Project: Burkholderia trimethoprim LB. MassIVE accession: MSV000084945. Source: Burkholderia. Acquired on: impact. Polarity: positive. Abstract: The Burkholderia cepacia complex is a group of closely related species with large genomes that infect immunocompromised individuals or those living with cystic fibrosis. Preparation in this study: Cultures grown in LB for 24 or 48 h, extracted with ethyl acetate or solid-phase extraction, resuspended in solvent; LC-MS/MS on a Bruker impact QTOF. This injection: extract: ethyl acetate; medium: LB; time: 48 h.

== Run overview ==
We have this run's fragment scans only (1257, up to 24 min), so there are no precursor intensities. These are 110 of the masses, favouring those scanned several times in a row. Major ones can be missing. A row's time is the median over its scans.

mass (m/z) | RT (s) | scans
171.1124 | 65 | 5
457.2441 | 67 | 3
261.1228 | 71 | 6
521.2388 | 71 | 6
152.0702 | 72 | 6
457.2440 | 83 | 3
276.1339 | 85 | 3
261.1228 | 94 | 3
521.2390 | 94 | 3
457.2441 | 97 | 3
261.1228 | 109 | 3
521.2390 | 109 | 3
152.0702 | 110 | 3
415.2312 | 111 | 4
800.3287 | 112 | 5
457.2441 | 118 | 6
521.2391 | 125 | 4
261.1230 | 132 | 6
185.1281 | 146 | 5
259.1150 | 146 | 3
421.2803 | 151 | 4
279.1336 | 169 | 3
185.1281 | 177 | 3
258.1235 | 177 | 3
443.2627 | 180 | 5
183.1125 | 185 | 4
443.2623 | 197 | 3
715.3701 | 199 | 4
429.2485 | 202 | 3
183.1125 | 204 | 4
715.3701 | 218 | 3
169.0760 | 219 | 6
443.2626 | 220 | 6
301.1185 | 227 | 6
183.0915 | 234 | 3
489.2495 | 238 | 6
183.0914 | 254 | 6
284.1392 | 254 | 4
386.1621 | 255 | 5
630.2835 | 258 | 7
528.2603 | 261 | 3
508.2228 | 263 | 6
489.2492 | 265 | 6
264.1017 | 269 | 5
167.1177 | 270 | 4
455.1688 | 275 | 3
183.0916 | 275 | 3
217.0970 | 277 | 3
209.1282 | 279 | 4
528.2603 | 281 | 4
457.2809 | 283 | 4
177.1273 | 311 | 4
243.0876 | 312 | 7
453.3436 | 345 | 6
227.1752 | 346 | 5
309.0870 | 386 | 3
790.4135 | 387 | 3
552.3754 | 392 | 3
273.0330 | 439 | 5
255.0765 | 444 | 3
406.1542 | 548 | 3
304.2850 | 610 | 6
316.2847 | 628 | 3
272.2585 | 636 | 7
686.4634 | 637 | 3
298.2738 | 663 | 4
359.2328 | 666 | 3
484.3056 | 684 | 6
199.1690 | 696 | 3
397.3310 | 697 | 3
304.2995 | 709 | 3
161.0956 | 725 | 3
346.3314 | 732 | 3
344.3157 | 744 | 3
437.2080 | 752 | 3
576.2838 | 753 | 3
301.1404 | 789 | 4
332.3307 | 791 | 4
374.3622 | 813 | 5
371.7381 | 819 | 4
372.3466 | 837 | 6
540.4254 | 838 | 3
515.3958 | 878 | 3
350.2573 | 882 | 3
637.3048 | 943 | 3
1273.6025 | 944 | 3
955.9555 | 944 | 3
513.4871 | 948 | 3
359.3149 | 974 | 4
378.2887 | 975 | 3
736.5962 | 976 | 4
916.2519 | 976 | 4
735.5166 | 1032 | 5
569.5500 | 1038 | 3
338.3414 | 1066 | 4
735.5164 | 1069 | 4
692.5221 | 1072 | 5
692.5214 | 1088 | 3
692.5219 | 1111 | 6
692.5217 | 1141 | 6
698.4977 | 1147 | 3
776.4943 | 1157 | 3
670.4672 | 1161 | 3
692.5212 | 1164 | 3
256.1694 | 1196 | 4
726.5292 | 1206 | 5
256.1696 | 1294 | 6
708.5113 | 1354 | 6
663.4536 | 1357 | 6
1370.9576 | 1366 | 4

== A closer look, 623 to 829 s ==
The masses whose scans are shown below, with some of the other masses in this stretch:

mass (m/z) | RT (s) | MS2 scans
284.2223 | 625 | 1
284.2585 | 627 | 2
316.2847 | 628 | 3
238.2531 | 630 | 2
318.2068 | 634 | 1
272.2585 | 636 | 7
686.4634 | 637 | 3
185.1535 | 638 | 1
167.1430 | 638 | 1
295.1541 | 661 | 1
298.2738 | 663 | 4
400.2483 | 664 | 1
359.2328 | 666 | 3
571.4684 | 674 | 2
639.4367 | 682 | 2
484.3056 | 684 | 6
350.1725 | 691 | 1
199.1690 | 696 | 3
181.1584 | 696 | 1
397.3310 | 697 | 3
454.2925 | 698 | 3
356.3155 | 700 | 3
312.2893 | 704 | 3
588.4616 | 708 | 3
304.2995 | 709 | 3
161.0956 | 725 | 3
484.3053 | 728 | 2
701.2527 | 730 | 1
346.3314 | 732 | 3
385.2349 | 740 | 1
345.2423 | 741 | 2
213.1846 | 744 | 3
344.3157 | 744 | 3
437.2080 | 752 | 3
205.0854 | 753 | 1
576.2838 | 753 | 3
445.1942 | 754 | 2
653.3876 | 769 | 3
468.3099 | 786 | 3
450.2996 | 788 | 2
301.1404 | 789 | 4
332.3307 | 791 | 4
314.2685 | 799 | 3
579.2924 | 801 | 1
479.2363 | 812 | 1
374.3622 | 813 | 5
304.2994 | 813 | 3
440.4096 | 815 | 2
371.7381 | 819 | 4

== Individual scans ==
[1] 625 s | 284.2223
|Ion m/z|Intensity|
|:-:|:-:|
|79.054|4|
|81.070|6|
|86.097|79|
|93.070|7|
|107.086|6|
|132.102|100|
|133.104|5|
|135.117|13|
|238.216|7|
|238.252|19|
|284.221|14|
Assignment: C16H30NO3+; most likely C16H29NO3 as [M+H]+. No structure assigned. Confidence 0.95. Likely class: Carboxylic acids and derivatives.
Annotated peaks: 284.221 C16H30NO3+ precursor | 238.216 C15H28NO+ (loss of CH2O2) | 135.117 C10H15+ | 132.102 C6H14NO2+ | 107.086 C8H11+ | 93.070 C7H9+ | 86.097 C5H12N+ | 81.070 C6H9+ | 79.054 C6H7+

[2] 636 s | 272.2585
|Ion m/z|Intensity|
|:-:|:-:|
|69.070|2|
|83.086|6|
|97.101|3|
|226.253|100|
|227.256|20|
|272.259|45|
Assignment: The ion is C16H34NO2+. Confidence 1.00. Likely class: Carboxylic acids and derivatives.
Annotated peaks: 272.259 C16H34NO2+ precursor | 226.253 C15H32N+ (loss of CH2O2) | 83.086 C6H11+

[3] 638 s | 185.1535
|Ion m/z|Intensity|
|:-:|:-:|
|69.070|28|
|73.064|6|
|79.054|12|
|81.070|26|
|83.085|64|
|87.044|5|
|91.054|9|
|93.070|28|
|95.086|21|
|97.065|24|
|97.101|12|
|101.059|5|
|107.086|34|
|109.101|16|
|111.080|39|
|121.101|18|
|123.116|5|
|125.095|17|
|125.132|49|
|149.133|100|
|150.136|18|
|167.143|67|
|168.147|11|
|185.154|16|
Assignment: Neutral formula C11H20O2 ([M+H]+); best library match delta-Undecalactone, SMILES CCCCCCC1CCCC(=O)O1. The spectrum does not separate it from gamma-Undecalactone (CCCCCCCC1CCC(=O)O1). (Lactones).
Annotated peaks: 185.154 C11H21O2+ precursor | 167.143 C11H19O+ (loss of H2O) | 149.133 C11H17+ (loss of 2 H2O) | 125.095 C8H13O+ (loss of C3H8O) | 123.116 C9H15+ (loss of C2H6O2) | 121.101 C9H13+ | 111.080 C7H11O+ (loss of C4H10O) | 109.101 C8H13+ (loss of C3H8O2) | 107.086 C8H11+ | 97.065 C6H9O+ (loss of C5H12O) | 95.086 C7H11+ (loss of C4H10O2) | 93.070 C7H9+ | 83.085 C6H11+ | 81.070 C6H9+

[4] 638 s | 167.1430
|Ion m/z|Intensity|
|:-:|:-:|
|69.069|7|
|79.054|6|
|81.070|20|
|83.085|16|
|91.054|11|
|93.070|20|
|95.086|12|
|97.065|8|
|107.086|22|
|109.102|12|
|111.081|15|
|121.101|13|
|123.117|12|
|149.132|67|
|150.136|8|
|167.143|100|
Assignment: Comes out with scan 3, and the two masses fit one molecule, C11H20O2, as [M+H]+ there and [M+H-H2O]+ here. The ion is then C11H19O+.
Annotated peaks: 167.143 C11H19O+ precursor | 149.132 C11H17+ (loss of H2O) | 123.117 C9H15+ (loss of C2H4O) | 121.101 C9H13+ (loss of C2H6O) | 111.081 C7H11O+ (loss of C4H8) | 109.102 C8H13+ (loss of C3H6O) | 107.086 C8H11+ (loss of C3H8O) | 97.065 C6H9O+ (loss of C5H10) | 95.086 C7H11+ (loss of C4H8O) | 93.070 C7H9+ (loss of C4H10O) | 91.054 C7H7+ | 83.085 C6H11+ (loss of C5H8O) | 81.070 C6H9+ (loss of C5H10O) | 79.054 C6H7+ (loss of C5H12O) | 69.069 C5H9+ (loss of C6H10O)

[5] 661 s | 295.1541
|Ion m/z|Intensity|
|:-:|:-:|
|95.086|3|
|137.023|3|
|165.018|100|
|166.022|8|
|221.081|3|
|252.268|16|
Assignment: C16H23O5+; most likely C16H22O5 as [M+H]+. No structure assigned. Confidence 0.97. Likely class: Benzene and substituted derivatives.
Annotated peaks: 165.018 C8H5O4+
Candidates for C16H22O5 [M+H]+, with the chance of each: dibutyl 4-hydroxybenzene-1,2-dicarboxylate, CCCCOC(=O)c1ccc(O)cc1C(=O)OCCCC (0.06) | dibutyl 3-hydroxybenzene-1,2-dicarboxylate, CCCCOC(=O)c1cccc(O)c1C(=O)OCCCC (in silico) (0.05) | not listed (0.89)

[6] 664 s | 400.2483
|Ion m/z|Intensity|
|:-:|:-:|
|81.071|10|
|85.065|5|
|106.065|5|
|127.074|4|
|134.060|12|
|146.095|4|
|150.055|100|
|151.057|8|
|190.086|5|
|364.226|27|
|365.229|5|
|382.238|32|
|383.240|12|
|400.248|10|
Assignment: C24H34NO4+; most likely C24H33NO4 as [M+H]+. No structure assigned. Confidence 0.88.
Annotated peaks: 400.248 C24H34NO4+ precursor | 382.238 C24H32NO3+ (loss of H2O) | 364.226 C24H30NO2+ (loss of 2 H2O) | 190.086 C11H12NO2+ | 150.055 C8H8NO2+ | 134.060 C8H8NO+ | 106.065 C7H8N+ | 85.065 C5H9O+ | 81.071 C6H9+
Candidates for C24H33NO4 [M+H]+, with the chance of each: CC(=CCCC(C)=CCc1cc(C(=O)O)ccc1N)CCC=C(C)CCC(=O)O (in silico) (0.17) | not listed (0.83)

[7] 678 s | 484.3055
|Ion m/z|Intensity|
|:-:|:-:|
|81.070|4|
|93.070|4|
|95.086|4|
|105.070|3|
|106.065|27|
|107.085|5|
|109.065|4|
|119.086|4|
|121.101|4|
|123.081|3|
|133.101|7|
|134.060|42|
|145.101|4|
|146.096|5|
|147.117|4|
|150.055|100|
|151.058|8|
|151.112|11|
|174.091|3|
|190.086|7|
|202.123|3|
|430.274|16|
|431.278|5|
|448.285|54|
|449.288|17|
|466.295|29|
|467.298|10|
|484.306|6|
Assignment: The ion is C29H42NO5+. Confidence 0.92.
Annotated peaks: 484.306 C29H42NO5+ precursor | 466.295 C29H40NO4+ (loss of H2O) | 448.285 C29H38NO3+ (loss of 2 H2O) | 430.274 C29H36NO2+ (loss of 3 H2O) | 190.086 C11H12NO2+ | 151.112 C10H15O+ | 150.055 C8H8NO2+ | 146.096 C10H12N+ | 134.060 C8H8NO+ | 133.101 C10H13+ | 119.086 C9H11+ | 109.065 C7H9O+ | 107.085 C8H11+ | 106.065 C7H8N+ | 93.070 C7H9+ | 81.070 C6H9+

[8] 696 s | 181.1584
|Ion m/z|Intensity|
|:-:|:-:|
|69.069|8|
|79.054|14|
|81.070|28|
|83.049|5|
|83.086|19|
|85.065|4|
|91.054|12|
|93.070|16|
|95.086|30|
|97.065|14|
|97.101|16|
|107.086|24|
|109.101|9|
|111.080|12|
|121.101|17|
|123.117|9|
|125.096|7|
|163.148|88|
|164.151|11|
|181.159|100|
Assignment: The ion is C12H21O+. Confidence 1.00.
Annotated peaks: 181.159 C12H21O+ precursor | 163.148 C12H19+ (loss of H2O) | 125.096 C8H13O+ (loss of C4H8) | 123.117 C9H15+ (loss of C3H6O) | 121.101 C9H13+ (loss of C3H8O) | 111.080 C7H11O+ (loss of C5H10) | 109.101 C8H13+ (loss of C4H8O) | 107.086 C8H11+ (loss of C4H10O) | 97.101 C7H13+ (loss of C5H8O) | 97.065 C6H9O+ (loss of C6H12) | 95.086 C7H11+ (loss of C5H10O) | 93.070 C7H9+ (loss of C5H12O) | 91.054 C7H7+ | 85.065 C5H9O+ (loss of C7H12) | 83.086 C6H11+ (loss of C6H10O) | 83.049 C5H7O+ (loss of C7H14) | 81.070 C6H9+ | 79.054 C6H7+ | 69.069 C5H9+

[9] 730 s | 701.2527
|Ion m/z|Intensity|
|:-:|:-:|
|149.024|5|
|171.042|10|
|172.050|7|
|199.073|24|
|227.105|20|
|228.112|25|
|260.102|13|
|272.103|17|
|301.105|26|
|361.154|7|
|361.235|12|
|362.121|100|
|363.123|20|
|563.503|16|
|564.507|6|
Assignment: Formula candidates: C32H42N2NaO14+ 0.10. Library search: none.

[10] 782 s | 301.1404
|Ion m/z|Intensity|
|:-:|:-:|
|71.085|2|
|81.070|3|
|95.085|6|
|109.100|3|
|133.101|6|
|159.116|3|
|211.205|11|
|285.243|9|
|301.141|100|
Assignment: Ion formula probably C16H22NaO4+. Confidence 0.84.
Annotated peaks: 301.141 C16H22NaO4+ precursor | 159.116 C12H15+ | 133.101 C10H13+ | 109.100 C8H13+ | 95.085 C7H11+ | 81.070 C6H9+ | 71.085 C5H11+
Candidates for C16H22O4 [M+Na]+, with the chance of each: Dibutyl phthalate, CCCCOC(=O)c1ccccc1C(=O)OCCCC (0.18) | not listed (0.82)

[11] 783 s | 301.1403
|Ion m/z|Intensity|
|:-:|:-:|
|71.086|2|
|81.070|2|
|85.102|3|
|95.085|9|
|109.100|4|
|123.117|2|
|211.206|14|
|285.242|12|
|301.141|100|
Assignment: Ion formula probably C16H22NaO4+.

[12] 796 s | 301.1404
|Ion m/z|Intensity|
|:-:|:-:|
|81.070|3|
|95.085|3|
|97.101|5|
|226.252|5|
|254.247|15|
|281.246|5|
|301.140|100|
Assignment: Ion formula probably C16H22NaO4+. A better scan would help confirm this.

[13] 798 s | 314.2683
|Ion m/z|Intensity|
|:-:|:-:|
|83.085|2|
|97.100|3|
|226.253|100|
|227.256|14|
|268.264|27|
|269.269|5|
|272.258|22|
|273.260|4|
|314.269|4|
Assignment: [M+H]+ of C18H35NO3; a weak lead is 2-acetamidohexadecanoic acid, CCCCCCCCCCCCCCC(NC(C)=O)C(=O)O or something close to it. Confidence 0.68. Likely class: Carboxylic acids and derivatives.
Annotated peaks: 314.269 C18H36NO3+ precursor | 272.258 C16H34NO2+ (loss of C2H2O) | 268.264 C17H34NO+ (loss of CH2O2) | 226.253 C15H32N+ (loss of C3H4O3)

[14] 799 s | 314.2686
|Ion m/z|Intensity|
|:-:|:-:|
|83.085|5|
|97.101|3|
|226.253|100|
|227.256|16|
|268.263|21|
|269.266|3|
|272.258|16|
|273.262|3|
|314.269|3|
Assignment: [M+H]+ of C18H35NO3; a weak lead is 2-acetamidohexadecanoic acid, CCCCCCCCCCCCCCC(NC(C)=O)C(=O)O or something close to it. Confidence 0.68. Likely class: Carboxylic acids and derivatives.
Annotated peaks: 314.269 C18H36NO3+ precursor | 272.258 C16H34NO2+ (loss of C2H2O) | 268.263 C17H34NO+ (loss of CH2O2) | 226.253 C15H32N+ (loss of C3H4O3) | 83.085 C6H11+

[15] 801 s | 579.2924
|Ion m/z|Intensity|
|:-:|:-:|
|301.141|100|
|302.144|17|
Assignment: The ion is C32H44NaO8+. Confidence 0.91.
Annotated peaks: 301.141 C16H22NaO4+

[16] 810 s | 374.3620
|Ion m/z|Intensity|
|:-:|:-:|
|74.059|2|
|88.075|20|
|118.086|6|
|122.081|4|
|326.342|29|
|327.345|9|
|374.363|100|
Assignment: [M+H]+ of C22H47NO3; a weak lead is N,N-bis(2-hydroxyethyl)octadecan-1-amine oxide, CCCCCCCCCCCCCCCCCC[N+]([O-])(CCO)CCO or something close to it. Confidence 0.56. Likely class: Organonitrogen compounds.
Annotated peaks: 374.363 C22H48NO3+ precursor | 326.342 C21H44NO+ (loss of CH4O2) | 122.081 C4H12NO3+ | 118.086 C5H12NO2+ | 88.075 C4H10NO+ | 74.059 C3H8NO+

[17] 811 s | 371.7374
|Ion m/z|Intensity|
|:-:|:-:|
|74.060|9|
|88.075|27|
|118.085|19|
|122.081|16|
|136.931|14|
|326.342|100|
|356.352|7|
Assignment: Fragments with one fitting formula: 122.081 C4H12NO3+, 88.075 C4H10NO+, 74.060 C3H8NO+. No confident formula. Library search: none.

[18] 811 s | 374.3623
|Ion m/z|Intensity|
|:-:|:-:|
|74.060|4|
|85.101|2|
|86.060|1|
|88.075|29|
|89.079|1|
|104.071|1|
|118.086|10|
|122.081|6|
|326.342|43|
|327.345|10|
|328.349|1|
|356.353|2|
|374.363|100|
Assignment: [M+H]+ of C22H47NO3; a weak lead is N,N-bis(2-hydroxyethyl)octadecan-1-amine oxide, CCCCCCCCCCCCCCCCCC[N+]([O-])(CCO)CCO or something close to it. Confidence 0.57. Likely class: Organonitrogen compounds.
Annotated peaks: 374.363 C22H48NO3+ precursor | 356.353 C22H46NO2+ (loss of H2O) | 326.342 C21H44NO+ (loss of CH4O2) | 122.081 C4H12NO3+ | 118.086 C5H12NO2+ | 88.075 C4H10NO+ | 85.101 C6H13+ | 74.060 C3H8NO+

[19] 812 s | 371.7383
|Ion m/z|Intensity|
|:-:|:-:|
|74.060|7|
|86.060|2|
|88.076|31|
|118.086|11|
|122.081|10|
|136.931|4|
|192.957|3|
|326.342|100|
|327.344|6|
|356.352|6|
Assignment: Fragments with one fitting formula: 122.081 C4H12NO3+, 118.086 C5H12NO2+, 88.076 C4H10NO+, 74.060 C3H8NO+. No confident formula. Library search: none.

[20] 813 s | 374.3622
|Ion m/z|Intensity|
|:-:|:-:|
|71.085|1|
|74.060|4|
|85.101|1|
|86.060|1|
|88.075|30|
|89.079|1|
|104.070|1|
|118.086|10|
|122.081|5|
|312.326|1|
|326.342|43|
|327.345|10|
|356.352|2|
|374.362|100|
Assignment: [M+H]+ of C22H47NO3; a weak lead is N,N-bis(2-hydroxyethyl)octadecan-1-amine oxide, CCCCCCCCCCCCCCCCCC[N+]([O-])(CCO)CCO or something close to it. Confidence 0.58. Likely class: Organonitrogen compounds.
Annotated peaks: 374.362 C22H48NO3+ precursor | 356.352 C22H46NO2+ (loss of H2O) | 326.342 C21H44NO+ (loss of CH4O2) | 122.081 C4H12NO3+ | 118.086 C5H12NO2+ | 88.075 C4H10NO+ | 74.060 C3H8NO+

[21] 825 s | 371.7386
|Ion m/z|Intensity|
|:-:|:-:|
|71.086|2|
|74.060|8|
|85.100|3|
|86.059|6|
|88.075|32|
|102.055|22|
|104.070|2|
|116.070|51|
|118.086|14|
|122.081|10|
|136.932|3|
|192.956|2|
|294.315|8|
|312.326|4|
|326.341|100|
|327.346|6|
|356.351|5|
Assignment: Fragments with one fitting formula: 122.081 C4H12NO3+, 118.086 C5H12NO2+, 116.070 C5H10NO2+, 102.055 C4H8NO2+, 88.075 C4H10NO+, 86.059 C4H8NO+, 74.060 C3H8NO+. No confident formula. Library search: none.

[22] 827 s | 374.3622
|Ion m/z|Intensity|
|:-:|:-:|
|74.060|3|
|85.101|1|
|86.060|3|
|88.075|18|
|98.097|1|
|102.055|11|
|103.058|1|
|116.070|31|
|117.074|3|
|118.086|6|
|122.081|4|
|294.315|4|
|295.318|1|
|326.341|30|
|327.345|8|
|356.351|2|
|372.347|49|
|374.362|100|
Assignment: C22H48NO3+; most likely C22H47NO3 as [M+H]+. No structure assigned. Confidence 0.70.
Annotated peaks: 374.362 C22H48NO3+ precursor | 326.341 C21H44NO+ (loss of CH4O2) | 294.315 C20H40N+ | 122.081 C4H12NO3+ | 118.086 C5H12NO2+ | 116.070 C5H10NO2+ | 102.055 C4H8NO2+ | 88.075 C4H10NO+ | 86.060 C4H8NO+ | 74.060 C3H8NO+
Candidates for C22H47NO3 [M+H]+, with the chance of each: N,N-bis(2-hydroxyethyl)octadecan-1-amine oxide, CCCCCCCCCCCCCCCCCC[N+]([O-])(CCO)CCO (0.14) | not listed (0.86)

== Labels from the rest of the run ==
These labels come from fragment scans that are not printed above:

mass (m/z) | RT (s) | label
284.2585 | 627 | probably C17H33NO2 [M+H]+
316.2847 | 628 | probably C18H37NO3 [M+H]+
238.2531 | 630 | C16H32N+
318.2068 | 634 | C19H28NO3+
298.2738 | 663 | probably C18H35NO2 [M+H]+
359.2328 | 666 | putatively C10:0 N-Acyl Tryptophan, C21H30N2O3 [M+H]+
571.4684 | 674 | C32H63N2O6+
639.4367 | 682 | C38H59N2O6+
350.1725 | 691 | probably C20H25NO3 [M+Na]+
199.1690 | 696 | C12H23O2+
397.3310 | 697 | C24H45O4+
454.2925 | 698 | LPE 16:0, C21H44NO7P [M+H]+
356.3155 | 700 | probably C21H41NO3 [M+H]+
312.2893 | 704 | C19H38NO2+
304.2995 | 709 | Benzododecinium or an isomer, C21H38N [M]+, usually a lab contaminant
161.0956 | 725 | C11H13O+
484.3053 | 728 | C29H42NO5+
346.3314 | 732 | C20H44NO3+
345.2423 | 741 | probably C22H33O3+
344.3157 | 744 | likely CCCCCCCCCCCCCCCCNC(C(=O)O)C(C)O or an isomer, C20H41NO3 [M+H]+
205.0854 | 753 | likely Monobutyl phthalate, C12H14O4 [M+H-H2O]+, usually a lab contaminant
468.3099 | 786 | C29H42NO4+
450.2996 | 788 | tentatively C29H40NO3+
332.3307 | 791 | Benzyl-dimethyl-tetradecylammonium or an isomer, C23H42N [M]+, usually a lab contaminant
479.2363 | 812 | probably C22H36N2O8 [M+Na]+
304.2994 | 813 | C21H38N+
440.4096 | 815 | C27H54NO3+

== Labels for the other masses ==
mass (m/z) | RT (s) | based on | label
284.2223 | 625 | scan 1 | probably C16H29NO3 [M+H]+
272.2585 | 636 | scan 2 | C16H34NO2+
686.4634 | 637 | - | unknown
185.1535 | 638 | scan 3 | putatively delta-Undecalactone or an isomer, C11H20O2 [M+H]+
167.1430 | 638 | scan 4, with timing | probably [M+H-H2O]+ of the molecule that gives 185.1535 (putatively delta-Undecalactone or an isomer)
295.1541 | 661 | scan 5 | probably C16H22O5 [M+H]+
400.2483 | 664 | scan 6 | probably C24H33NO4 [M+H]+
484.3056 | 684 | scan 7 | C29H42NO5+
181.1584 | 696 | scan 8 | C12H21O+
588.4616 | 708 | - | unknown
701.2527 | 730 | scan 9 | unknown
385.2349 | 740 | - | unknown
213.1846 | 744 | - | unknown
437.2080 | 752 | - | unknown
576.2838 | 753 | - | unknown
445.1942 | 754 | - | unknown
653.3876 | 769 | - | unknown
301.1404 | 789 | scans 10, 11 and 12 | tentatively C16H22NaO4+
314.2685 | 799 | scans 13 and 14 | tentatively 2-acetamidohexadecanoic acid or an isomer, C18H35NO3 [M+H]+
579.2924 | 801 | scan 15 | C32H44NaO8+
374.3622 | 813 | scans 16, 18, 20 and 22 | tentatively N,N-bis(2-hydroxyethyl)octadecan-1-amine oxide or an isomer, C22H47NO3 [M+H]+, usually a lab contaminant
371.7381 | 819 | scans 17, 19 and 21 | unknown

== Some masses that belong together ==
- At 638 s, 2 masses probably come from one molecule, putatively delta-Undecalactone or an isomer (C11H20O2): 185.1535 [M+H]+ and 167.1430 [M+H-H2O]+.